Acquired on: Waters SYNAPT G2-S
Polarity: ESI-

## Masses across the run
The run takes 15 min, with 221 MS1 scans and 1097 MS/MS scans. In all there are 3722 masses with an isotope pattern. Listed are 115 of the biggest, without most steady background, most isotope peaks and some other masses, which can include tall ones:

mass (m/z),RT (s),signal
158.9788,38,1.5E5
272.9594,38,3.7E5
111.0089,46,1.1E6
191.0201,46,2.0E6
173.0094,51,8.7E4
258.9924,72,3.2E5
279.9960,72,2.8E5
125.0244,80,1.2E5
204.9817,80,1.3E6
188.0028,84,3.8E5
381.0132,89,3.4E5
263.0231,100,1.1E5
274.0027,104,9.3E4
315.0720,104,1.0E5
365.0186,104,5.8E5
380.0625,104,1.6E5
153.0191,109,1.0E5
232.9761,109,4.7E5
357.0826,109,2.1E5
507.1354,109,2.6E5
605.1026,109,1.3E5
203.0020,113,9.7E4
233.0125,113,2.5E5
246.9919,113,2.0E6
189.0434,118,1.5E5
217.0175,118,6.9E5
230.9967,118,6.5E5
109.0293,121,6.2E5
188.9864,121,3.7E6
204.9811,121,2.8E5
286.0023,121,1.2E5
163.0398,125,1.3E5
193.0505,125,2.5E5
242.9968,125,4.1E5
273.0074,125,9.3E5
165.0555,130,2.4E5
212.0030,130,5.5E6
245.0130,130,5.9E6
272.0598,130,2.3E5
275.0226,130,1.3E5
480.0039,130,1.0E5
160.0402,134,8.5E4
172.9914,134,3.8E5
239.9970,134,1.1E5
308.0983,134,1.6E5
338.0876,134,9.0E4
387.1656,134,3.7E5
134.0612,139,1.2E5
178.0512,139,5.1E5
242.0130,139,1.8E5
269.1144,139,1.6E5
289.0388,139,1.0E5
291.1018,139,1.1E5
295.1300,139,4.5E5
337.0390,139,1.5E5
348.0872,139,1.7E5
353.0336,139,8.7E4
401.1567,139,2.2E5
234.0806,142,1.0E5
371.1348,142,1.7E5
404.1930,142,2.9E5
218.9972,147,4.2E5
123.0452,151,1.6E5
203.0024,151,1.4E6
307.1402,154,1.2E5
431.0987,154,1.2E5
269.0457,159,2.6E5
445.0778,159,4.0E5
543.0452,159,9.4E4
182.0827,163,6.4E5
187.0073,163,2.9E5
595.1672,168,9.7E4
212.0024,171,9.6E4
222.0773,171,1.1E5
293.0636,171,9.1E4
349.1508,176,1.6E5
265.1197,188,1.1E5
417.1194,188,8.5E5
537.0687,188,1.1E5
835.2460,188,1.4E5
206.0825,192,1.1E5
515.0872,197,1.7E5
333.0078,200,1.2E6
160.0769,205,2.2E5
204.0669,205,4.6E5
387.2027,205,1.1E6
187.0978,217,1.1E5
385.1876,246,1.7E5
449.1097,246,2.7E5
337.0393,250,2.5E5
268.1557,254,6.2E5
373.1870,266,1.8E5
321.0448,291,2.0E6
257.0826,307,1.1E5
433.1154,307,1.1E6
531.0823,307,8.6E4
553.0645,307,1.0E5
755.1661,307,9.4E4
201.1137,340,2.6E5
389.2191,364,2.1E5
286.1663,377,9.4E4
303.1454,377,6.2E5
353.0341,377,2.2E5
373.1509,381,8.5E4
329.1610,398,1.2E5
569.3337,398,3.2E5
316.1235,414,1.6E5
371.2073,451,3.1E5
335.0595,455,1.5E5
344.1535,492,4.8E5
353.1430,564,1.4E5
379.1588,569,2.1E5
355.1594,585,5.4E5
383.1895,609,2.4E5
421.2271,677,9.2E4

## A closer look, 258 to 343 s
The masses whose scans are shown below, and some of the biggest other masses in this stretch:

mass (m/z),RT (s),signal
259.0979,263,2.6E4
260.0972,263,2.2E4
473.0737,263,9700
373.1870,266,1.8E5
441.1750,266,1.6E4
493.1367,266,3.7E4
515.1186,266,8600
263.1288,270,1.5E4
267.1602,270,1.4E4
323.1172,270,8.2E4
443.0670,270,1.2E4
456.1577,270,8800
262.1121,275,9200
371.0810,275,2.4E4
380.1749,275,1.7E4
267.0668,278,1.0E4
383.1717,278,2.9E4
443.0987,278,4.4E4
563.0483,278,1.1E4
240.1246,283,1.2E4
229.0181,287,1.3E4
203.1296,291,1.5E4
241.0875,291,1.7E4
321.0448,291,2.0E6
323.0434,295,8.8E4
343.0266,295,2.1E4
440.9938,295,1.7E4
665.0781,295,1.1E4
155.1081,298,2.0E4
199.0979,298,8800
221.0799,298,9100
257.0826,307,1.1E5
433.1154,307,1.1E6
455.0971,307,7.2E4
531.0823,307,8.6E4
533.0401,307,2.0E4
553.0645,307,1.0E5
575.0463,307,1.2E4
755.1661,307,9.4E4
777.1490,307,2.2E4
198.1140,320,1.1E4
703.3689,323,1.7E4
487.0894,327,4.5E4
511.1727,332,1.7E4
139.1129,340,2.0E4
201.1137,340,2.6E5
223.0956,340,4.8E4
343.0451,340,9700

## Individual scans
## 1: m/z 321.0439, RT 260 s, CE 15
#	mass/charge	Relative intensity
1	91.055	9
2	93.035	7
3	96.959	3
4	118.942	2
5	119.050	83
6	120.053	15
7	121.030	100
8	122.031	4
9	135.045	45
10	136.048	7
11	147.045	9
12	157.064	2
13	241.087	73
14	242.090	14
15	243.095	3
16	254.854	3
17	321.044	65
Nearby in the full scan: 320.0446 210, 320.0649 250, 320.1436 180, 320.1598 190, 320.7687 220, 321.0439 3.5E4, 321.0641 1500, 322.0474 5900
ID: [M-H]- of C15H14O6S; a weak lead is O=S(=O)(O)Oc1ccc(C2COc3cc(O)ccc3C2)cc1 or something close to it.
Fragment ions: 321.044 = C15H13O6S- (precursor) | 241.087 = C15H13O3- | 147.045 = C9H7O2- | 135.045 = C8H7O2- | 121.030 = C7H5O2- | 119.050 = C8H7O- | 93.035 = C6H5O- | 91.055 = C7H7-
Candidates for C15H14O6S [M-H]-, with the chance of each: O=S(=O)(O)Oc1ccc(C2COc3cc(O)ccc3C2)cc1 13% | O=S(=O)(O)Oc1ccc2c(c1)OC(c1ccc(O)cc1)CC2 (in silico) 5% | O=S(=O)(O)Oc1ccc(C2CCc3ccc(O)cc3O2)cc1 (in silico) 4% | not listed 78%

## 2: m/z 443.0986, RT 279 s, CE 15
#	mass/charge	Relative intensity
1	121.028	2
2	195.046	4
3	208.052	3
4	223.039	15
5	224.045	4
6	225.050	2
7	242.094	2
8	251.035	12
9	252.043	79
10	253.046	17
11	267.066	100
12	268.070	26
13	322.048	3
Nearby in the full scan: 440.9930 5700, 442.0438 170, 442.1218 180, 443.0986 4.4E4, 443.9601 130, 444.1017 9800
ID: Ion C22H19O10-, likely [M-H]- of C22H20O10; structure open. Likely class: Isoflavonoids.
Fragment ions: 267.066 = C16H11O4- | 195.046 = C13H7O2-
Candidates for C22H20O10 [M-H]-, with the chance of each: Formononetin 7-O-glucuronide, COc1ccc(-c2coc3cc(OC4OC(C(=O)O)C(O)C(O)C4O)ccc3c2=O)cc1 46% | not listed 54%

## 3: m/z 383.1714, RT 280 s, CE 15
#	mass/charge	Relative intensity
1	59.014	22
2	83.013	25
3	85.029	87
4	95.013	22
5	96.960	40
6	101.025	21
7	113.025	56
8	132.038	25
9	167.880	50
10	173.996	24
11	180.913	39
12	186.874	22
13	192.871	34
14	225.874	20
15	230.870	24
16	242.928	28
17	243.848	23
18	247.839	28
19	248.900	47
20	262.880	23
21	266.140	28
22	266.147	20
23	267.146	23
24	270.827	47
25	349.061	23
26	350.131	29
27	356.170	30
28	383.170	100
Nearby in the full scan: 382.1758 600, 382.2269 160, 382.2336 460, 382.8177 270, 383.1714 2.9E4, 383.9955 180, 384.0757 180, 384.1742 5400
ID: Best ion formula, uncertain: C19H27O8-. Much of the strong signal is not assigned to this ion.

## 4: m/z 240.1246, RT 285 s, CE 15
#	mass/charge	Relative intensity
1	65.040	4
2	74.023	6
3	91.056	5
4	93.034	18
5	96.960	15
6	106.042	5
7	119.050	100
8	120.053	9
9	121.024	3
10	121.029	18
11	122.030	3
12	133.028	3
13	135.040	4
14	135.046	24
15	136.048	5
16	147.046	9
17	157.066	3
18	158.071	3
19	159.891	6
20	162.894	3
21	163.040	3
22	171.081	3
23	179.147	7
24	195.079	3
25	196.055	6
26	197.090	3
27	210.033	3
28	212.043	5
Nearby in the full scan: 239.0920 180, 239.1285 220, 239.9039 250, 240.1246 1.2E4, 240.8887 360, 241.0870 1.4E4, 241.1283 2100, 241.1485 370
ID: Best ion formula, uncertain: C12H18NO4-.
Fragment ions: 147.046 = C9H7O2- | 135.046 = C8H7O2- | 121.029 = C7H5O2- | 119.050 = C8H7O- | 93.034 = C6H5O- | 91.056 = C7H7-

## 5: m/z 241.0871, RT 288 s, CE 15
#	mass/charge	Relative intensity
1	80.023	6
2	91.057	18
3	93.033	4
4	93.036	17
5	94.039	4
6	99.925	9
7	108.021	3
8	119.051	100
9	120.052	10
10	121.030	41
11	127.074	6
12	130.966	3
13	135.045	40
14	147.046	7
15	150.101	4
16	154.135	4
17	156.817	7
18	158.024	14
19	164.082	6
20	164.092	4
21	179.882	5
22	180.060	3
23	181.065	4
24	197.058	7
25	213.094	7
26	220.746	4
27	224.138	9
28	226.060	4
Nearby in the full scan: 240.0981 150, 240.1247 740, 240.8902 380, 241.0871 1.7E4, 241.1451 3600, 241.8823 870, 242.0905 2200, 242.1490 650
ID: This mass peaks at the same time as that of scan 1, which has this ion among its fragments, so it may be a piece broken off in the ion source. Without that clue: The ion is C15H13O3-.
Fragment ions: 213.094 = C14H13O2- | 147.046 = C9H7O2- | 135.045 = C8H7O2- | 121.030 = C7H5O2- | 119.051 = C8H7O-

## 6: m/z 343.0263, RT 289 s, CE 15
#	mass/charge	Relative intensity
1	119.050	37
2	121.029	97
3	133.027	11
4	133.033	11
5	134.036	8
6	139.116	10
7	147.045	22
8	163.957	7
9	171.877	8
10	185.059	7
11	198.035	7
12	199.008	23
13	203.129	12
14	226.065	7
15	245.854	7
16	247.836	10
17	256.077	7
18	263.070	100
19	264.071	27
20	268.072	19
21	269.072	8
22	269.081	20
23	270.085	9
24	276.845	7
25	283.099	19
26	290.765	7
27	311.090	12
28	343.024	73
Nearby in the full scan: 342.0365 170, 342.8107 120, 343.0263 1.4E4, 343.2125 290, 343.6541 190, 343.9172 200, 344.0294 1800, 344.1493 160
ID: This mass peaks at the same time as that of scan 1, and together they fit one molecule, C15H14O6S, as [M-H]- there and [M+Na-2H]- here. [M+Na-2H]- of C15H14O6S; a weak lead is O=S(=O)(O)Oc1ccc(C2COc3cc(O)ccc3C2)cc1 or something close to it. Another ion of the same compound would help confirm this.
Fragment ions: 343.024 = C15H12NaO6S- (precursor) | 263.070 = C15H12NaO3- | 199.008 = C8H7O4S- | 147.045 = C9H7O2- | 133.027 = C6H6NaO2- | 121.029 = C7H5O2- | 119.050 = C8H7O-

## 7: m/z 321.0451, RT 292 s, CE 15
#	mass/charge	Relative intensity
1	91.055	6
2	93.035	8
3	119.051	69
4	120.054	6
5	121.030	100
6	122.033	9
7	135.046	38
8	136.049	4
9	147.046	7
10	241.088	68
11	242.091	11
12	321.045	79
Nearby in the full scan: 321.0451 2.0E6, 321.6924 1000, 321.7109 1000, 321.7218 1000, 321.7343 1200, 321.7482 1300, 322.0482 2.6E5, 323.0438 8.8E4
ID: [M-H]- of C15H14O6S; a weak lead is O=S(=O)(O)Oc1ccc(C2COc3cc(O)ccc3C2)cc1 or something close to it.
Fragment ions: 321.045 = C15H13O6S- (precursor) | 241.088 = C15H13O3- | 147.046 = C9H7O2- | 135.046 = C8H7O2- | 121.030 = C7H5O2- | 119.051 = C8H7O- | 93.035 = C6H5O- | 91.055 = C7H7-
Candidates for C15H14O6S [M-H]-, with the chance of each: O=S(=O)(O)Oc1ccc(C2COc3cc(O)ccc3C2)cc1 29% | O=S(=O)(O)Oc1ccc(C2CCc3ccc(O)cc3O2)cc1 (in silico) 3% | not listed 68%

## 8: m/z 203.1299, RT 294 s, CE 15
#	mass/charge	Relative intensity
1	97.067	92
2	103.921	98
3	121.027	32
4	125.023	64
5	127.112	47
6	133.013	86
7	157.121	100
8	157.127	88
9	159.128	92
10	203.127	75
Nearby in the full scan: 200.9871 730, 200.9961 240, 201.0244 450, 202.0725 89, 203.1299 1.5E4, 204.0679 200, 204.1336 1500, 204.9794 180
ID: The ion is C10H19O4-. This scan alone may not settle the call.

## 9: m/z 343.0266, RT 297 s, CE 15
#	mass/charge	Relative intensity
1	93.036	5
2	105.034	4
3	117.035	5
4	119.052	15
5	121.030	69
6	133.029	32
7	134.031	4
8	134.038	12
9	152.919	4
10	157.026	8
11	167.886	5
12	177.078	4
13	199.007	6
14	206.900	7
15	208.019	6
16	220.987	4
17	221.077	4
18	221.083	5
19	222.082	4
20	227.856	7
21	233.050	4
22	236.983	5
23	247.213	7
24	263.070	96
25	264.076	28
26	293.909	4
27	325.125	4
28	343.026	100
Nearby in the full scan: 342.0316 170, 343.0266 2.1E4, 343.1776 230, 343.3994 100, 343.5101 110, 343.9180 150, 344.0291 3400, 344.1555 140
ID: This mass peaks at the same time as that of scan 1, and the two masses fit one molecule, C15H14O6S, as [M-H]- there and [M+Na-2H]- here. [M+Na-2H]- of C15H14O6S; a weak lead is O=S(=O)(O)Oc1ccc(C2COc3cc(O)ccc3C2)cc1 or something close to it. Another ion of the same compound would help confirm this.
Fragment ions: 343.026 = C15H12NaO6S- (precursor) | 263.070 = C15H12NaO3- | 236.983 = C8H6NaO5S- | 199.007 = C8H7O4S- | 157.026 = C8H6NaO2- | 133.029 = C8H5O2- | 121.030 = C7H5O2- | 119.052 = C8H7O- | 117.035 = C8H5O- | 93.036 = C6H5O-

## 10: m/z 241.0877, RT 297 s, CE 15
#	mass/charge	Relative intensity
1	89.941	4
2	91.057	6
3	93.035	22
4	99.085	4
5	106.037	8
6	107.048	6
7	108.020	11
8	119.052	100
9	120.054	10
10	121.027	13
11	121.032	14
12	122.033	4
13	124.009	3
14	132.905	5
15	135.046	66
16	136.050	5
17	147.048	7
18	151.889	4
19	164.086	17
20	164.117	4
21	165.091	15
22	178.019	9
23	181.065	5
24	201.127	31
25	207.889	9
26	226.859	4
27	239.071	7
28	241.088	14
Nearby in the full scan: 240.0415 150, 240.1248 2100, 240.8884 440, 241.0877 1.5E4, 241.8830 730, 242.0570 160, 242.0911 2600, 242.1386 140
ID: This mass peaks at the same time as that of scan 1, which has this ion among its fragments, so it may be a piece broken off in the ion source. Without that clue: Tentatively Equol, Oc1ccc(C2COc3cc(O)ccc3C2)cc1 (C15H14O3, [M-H]-).
Fragment ions: 241.088 = C15H13O3- (precursor) | 181.065 = C13H9O- | 135.046 = C8H7O2- | 119.052 = C8H7O- | 93.035 = C6H5O-
Candidates for C15H14O3 [M-H]-, with the chance of each: Equol, Oc1ccc(C2COc3cc(O)ccc3C2)cc1 56% | 3-(3-hydroxyphenyl)-3,4-dihydro-2H-1-benzopyran-7-ol, Oc1cccc(C2COc3cc(O)ccc3C2)c1 6% | not listed 38%

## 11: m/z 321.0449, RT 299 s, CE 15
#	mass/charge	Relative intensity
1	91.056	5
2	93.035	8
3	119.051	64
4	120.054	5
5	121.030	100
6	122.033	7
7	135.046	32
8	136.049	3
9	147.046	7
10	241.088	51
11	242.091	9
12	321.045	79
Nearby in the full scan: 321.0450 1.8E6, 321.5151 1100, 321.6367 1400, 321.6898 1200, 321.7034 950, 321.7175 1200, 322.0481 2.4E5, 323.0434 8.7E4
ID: [M-H]- of C15H14O6S; a weak lead is O=S(=O)(O)Oc1ccc(C2COc3cc(O)ccc3C2)cc1 or something close to it.
Fragment ions: 321.045 = C15H13O6S- (precursor) | 241.088 = C15H13O3- | 147.046 = C9H7O2- | 135.046 = C8H7O2- | 121.030 = C7H5O2- | 119.051 = C8H7O- | 93.035 = C6H5O- | 91.056 = C7H7-
Candidates for C15H14O6S [M-H]-, with the chance of each: O=S(=O)(O)Oc1ccc(C2COc3cc(O)ccc3C2)cc1 29% | O=S(=O)(O)Oc1ccc(C2CCc3ccc(O)cc3O2)cc1 (in silico) 3% | not listed 68%

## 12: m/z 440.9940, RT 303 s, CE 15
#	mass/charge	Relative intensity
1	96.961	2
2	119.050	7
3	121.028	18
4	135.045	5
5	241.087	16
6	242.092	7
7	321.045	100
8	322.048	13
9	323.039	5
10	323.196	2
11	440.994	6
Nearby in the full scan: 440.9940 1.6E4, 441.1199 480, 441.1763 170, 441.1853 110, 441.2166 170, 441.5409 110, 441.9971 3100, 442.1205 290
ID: Tentative formulas, best first: C11H14N4O9PS2- 0.08.

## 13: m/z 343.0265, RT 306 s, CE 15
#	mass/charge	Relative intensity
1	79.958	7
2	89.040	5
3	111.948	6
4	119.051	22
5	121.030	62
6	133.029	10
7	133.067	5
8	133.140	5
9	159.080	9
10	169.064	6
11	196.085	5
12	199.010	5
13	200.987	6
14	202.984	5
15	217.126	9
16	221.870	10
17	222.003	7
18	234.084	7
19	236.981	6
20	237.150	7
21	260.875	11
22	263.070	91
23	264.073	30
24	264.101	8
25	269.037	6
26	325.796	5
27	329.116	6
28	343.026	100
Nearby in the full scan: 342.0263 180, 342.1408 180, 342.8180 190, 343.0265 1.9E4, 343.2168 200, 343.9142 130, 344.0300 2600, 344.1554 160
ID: This mass peaks at the same time as that of scan 1, and the two masses fit one molecule, C15H14O6S, as [M-H]- there and [M+Na-2H]- here. So this ion is probably C15H12NaO6S-.
Fragment ions: 343.026 = C15H12NaO6S- (precursor) | 263.070 = C15H12NaO3- | 200.987 = C7H5O5S- | 133.067 = C9H9O- | 121.030 = C7H5O2- | 119.051 = C8H7O- | 89.040 = C7H5-

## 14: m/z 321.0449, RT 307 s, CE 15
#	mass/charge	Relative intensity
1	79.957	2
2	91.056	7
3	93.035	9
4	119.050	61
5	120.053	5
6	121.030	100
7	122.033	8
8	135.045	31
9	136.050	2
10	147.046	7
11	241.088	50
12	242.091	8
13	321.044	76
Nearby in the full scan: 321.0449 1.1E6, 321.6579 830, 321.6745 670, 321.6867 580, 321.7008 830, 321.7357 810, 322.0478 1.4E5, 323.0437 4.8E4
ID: [M-H]- of C15H14O6S; a weak lead is O=S(=O)(O)Oc1ccc(C2COc3cc(O)ccc3C2)cc1 or something close to it.
Fragment ions: 321.044 = C15H13O6S- (precursor) | 241.088 = C15H13O3- | 147.046 = C9H7O2- | 135.045 = C8H7O2- | 121.030 = C7H5O2- | 119.050 = C8H7O- | 93.035 = C6H5O- | 91.056 = C7H7-
Candidates for C15H14O6S [M-H]-, with the chance of each: O=S(=O)(O)Oc1ccc(C2COc3cc(O)ccc3C2)cc1 29% | O=S(=O)(O)Oc1ccc(C2CCc3ccc(O)cc3O2)cc1 (in silico) 3% | not listed 68%

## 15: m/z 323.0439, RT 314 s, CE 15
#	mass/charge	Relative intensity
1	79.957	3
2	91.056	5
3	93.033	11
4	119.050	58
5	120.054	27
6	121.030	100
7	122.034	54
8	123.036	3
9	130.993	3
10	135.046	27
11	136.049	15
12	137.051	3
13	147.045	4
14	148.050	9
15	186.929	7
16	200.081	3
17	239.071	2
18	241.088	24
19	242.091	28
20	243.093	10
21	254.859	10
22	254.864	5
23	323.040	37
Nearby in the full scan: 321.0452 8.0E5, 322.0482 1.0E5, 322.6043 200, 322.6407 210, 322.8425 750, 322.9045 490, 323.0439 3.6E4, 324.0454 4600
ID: Tentative formulas, best first: C13H12N2O6P- 0.47.

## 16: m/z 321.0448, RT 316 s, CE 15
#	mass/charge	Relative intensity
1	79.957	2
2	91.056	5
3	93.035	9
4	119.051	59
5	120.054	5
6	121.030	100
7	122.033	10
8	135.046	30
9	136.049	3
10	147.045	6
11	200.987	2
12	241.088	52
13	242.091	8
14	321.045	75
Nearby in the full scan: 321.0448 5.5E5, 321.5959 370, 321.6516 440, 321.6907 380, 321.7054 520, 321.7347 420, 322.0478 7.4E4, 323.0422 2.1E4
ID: [M-H]- of C15H14O6S; a weak lead is O=S(=O)(O)Oc1ccc(C2COc3cc(O)ccc3C2)cc1 or something close to it.
Fragment ions: 321.045 = C15H13O6S- (precursor) | 241.088 = C15H13O3- | 147.045 = C9H7O2- | 135.046 = C8H7O2- | 121.030 = C7H5O2- | 119.051 = C8H7O- | 93.035 = C6H5O- | 91.056 = C7H7-
Candidates for C15H14O6S [M-H]-, with the chance of each: O=S(=O)(O)Oc1ccc(C2COc3cc(O)ccc3C2)cc1 29% | O=S(=O)(O)Oc1ccc(C2CCc3ccc(O)cc3O2)cc1 (in silico) 3% | not listed 68%

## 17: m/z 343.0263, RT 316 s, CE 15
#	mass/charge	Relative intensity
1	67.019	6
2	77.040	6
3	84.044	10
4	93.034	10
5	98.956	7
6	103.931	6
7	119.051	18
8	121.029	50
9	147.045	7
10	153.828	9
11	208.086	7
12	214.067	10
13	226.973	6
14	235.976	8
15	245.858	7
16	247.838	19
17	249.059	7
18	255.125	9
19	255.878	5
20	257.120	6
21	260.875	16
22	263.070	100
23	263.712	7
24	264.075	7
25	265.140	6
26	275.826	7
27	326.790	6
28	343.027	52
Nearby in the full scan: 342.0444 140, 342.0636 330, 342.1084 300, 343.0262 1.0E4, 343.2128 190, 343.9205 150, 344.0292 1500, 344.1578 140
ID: This mass peaks at the same time as that of scan 1, and the two masses fit one molecule, C15H14O6S, as [M-H]- there and [M+Na-2H]- here. So this ion is probably C15H12NaO6S-.
Fragment ions: 343.027 = C15H12NaO6S- (precursor) | 263.070 = C15H12NaO3- | 147.045 = C9H7O2- | 121.029 = C7H5O2- | 119.051 = C8H7O- | 93.034 = C6H5O- | 77.040 = C6H5- | 67.019 = C4H3O-

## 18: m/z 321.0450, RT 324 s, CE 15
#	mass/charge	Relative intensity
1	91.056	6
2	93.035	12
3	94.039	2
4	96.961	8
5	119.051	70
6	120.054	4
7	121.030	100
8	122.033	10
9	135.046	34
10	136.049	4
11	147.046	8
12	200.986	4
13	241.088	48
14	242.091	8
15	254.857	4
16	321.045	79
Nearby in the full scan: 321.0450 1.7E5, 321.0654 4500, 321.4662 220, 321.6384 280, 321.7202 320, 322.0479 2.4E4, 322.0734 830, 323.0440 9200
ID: [M-H]- of C15H14O6S; a weak lead is O=S(=O)(O)Oc1ccc(C2COc3cc(O)ccc3C2)cc1 or something close to it.
Fragment ions: 321.045 = C15H13O6S- (precursor) | 241.088 = C15H13O3- | 147.046 = C9H7O2- | 135.046 = C8H7O2- | 121.030 = C7H5O2- | 119.051 = C8H7O- | 96.961 = HO4S- | 93.035 = C6H5O- | 91.056 = C7H7-
Candidates for C15H14O6S [M-H]-, with the chance of each: O=S(=O)(O)Oc1ccc(C2COc3cc(O)ccc3C2)cc1 13% | O=S(=O)(O)Oc1ccc2c(c1)OC(c1ccc(O)cc1)CC2 (in silico) 5% | O=S(=O)(O)Oc1ccc(C2CCc3ccc(O)cc3O2)cc1 (in silico) 4% | not listed 78%

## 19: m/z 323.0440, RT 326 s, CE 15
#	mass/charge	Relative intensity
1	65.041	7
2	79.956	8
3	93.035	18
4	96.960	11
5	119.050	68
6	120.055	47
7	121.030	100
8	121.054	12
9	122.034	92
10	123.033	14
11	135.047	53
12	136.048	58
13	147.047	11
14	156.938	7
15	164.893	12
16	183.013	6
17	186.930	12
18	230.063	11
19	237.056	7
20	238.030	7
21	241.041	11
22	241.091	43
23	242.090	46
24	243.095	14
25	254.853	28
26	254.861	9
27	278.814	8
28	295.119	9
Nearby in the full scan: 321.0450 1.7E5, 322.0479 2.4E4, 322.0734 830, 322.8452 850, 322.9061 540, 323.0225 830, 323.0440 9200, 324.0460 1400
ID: Tentative formulas, best first: C13H12N2O6P- 0.50. Top candidate: [M-H]- of C13H13N2O6P. If C13H12N2O6P-: peaks explained: 241.041 C9H10N2O4P-, 121.030 C7H5O2-, 119.050 C8H7O-, 93.035 C6H5O-, 65.041 C5H5-.

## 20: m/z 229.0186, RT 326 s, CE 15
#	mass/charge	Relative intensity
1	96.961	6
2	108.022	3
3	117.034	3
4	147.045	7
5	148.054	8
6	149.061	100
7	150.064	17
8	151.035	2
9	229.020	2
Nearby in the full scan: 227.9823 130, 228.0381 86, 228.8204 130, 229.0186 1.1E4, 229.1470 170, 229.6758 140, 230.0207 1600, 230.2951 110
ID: Ion C9H9O5S-, likely [M-H]- of C9H10O5S; structure open. Likely class: Organic sulfuric acids and derivatives.
Fragment ions: 229.020 = C9H9O5S- (precursor) | 149.061 = C9H9O2- | 147.045 = C9H7O2- | 96.961 = HO4S-
Candidates for C9H10O5S [M-H]-, with the chance of each: [2-hydroxy-5-(prop-2-en-1-yl)phenyl]oxidanesulfonic acid, C=CCc1ccc(O)c(OS(=O)(=O)O)c1 28% | 4-allylpyrocatechol sulfate, C=CCc1ccc(OS(=O)(=O)O)c(O)c1 14% | not listed 58%

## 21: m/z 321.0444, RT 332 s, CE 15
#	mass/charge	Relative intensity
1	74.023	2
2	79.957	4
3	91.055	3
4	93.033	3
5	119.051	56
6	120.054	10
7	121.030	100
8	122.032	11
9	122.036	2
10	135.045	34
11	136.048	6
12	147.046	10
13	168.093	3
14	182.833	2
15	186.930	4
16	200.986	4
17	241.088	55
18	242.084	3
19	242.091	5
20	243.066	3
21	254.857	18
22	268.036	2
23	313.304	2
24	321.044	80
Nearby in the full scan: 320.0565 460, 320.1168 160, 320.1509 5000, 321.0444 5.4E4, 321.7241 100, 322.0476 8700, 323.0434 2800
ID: [M-H]- of C15H14O6S; a weak lead is O=S(=O)(O)Oc1ccc(C2COc3cc(O)ccc3C2)cc1 or something close to it.
Fragment ions: 321.044 = C15H13O6S- (precursor) | 241.088 = C15H13O3- | 147.046 = C9H7O2- | 135.045 = C8H7O2- | 121.030 = C7H5O2- | 119.051 = C8H7O-
Candidates for C15H14O6S [M-H]-, with the chance of each: O=S(=O)(O)Oc1ccc(C2COc3cc(O)ccc3C2)cc1 29% | O=S(=O)(O)Oc1ccc(C2CCc3ccc(O)cc3O2)cc1 (in silico) 3% | not listed 68%

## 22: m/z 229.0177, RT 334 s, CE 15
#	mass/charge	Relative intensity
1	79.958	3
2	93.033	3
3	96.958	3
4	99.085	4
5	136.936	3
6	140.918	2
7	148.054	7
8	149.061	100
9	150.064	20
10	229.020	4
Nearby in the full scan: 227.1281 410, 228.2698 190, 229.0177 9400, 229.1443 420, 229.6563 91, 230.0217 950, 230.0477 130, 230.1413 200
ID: Ion C9H9O5S-, likely [M-H]- of C9H10O5S; structure open. Likely class: Organic sulfuric acids and derivatives. This scan alone may not settle the call.
Fragment ions: 229.020 = C9H9O5S- (precursor) | 149.061 = C9H9O2-
Candidates for C9H10O5S [M-H]-, with the chance of each: [2-hydroxy-5-(prop-2-en-1-yl)phenyl]oxidanesulfonic acid, C=CCc1ccc(O)c(OS(=O)(=O)O)c1 28% | 4-allylpyrocatechol sulfate, C=CCc1ccc(OS(=O)(=O)O)c(O)c1 13% | not listed 59%

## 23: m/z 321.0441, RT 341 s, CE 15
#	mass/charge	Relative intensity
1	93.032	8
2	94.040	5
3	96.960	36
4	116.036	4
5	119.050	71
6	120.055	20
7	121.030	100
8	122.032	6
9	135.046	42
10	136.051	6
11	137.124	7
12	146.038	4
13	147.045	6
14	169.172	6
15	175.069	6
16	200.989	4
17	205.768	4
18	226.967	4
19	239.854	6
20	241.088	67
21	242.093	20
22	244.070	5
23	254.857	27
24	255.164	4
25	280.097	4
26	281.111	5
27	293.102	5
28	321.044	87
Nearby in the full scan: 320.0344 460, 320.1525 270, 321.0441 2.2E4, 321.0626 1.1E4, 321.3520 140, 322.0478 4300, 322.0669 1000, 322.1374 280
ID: [M-H]- of C15H14O6S; a weak lead is O=S(=O)(O)Oc1ccc(C2COc3cc(O)ccc3C2)cc1 or something close to it.
Fragment ions: 321.044 = C15H13O6S- (precursor) | 241.088 = C15H13O3- | 147.045 = C9H7O2- | 135.046 = C8H7O2- | 121.030 = C7H5O2- | 119.050 = C8H7O- | 96.960 = HO4S-
Candidates for C15H14O6S [M-H]-, with the chance of each: O=S(=O)(O)Oc1ccc(C2COc3cc(O)ccc3C2)cc1 13% | O=S(=O)(O)Oc1ccc2c(c1)OC(c1ccc(O)cc1)CC2 (in silico) 5% | O=S(=O)(O)Oc1ccc(C2CCc3ccc(O)cc3O2)cc1 (in silico) 4% | not listed 78%

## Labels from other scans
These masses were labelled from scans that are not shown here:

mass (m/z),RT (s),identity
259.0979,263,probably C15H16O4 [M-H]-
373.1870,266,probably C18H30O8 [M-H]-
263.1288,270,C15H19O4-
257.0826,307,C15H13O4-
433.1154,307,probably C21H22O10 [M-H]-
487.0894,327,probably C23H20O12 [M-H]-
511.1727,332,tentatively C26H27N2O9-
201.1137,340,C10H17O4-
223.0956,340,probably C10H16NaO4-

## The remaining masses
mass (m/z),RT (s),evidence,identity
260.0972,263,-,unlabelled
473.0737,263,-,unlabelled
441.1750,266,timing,probably [M-H+HCOONa]- of the molecule that gives 373.1870 (C18H30O8)
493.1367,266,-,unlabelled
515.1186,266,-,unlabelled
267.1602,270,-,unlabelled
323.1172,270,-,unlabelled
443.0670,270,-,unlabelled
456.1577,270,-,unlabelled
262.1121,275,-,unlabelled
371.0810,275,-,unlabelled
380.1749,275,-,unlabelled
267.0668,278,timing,probably an in-source fragment of the molecule that gives 443.0987 (C22H20O10)
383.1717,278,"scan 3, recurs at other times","tentatively C19H27O8- (the spectrum may be mixed) (perhaps background, or a peak's tail)"
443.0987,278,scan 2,probably C22H20O10 [M-H]-
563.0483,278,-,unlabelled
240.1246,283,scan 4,tentatively C12H18NO4-
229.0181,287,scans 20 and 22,probably C9H10O5S [M-H]-
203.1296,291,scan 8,probably C10H19O4-
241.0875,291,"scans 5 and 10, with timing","tentatively Equol, C15H14O3 [M-H]-, though it may just be an in-source fragment of the molecule that gives 321.0448 (tentatively O=S(=O)(O)Oc1ccc(C2COc3cc(O)ccc3C2)cc1 or an isomer)"
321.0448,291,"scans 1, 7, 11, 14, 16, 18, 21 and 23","tentatively O=S(=O)(O)Oc1ccc(C2COc3cc(O)ccc3C2)cc1 or an isomer, C15H14O6S [M-H]-"
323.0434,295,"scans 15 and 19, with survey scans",probably an isotope peak of 321.0448
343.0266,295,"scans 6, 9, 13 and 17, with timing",probably [M+Na-2H]- of the molecule that gives 321.0448 (tentatively O=S(=O)(O)Oc1ccc(C2COc3cc(O)ccc3C2)cc1 or an isomer)
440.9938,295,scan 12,unlabelled
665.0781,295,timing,probably [2M+Na-2H]- of the molecule that gives 321.0448 (tentatively O=S(=O)(O)Oc1ccc(C2COc3cc(O)ccc3C2)cc1 or an isomer)
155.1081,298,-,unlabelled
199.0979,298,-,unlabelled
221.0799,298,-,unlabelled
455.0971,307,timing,probably [M+Na-2H]- of the molecule that gives 433.1154 (C21H22O10)
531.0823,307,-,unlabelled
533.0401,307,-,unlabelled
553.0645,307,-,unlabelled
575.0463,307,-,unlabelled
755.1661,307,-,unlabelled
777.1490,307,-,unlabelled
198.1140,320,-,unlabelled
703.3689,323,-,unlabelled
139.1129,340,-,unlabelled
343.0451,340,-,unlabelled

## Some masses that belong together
- At 266 s, 2 masses probably come from one molecule, C18H30O8: 373.1870 [M-H]- and 441.1750 [M-H+HCOONa]-.
- At 278 s, 2 masses probably come from one molecule, C22H20O10: 443.0987 [M-H]- and 267.0668 fragment.
- At 291 s, 3 masses probably come from one molecule, tentatively O=S(=O)(O)Oc1ccc(C2COc3cc(O)ccc3C2)cc1 or an isomer (C15H14O6S): 321.0448 [M-H]-, 343.0266 [M+Na-2H]- and 665.0781 [2M+Na-2H]-.
- At 307 s, 2 masses probably come from one molecule, C21H22O10: 433.1154 [M-H]- and 455.0971 [M+Na-2H]-.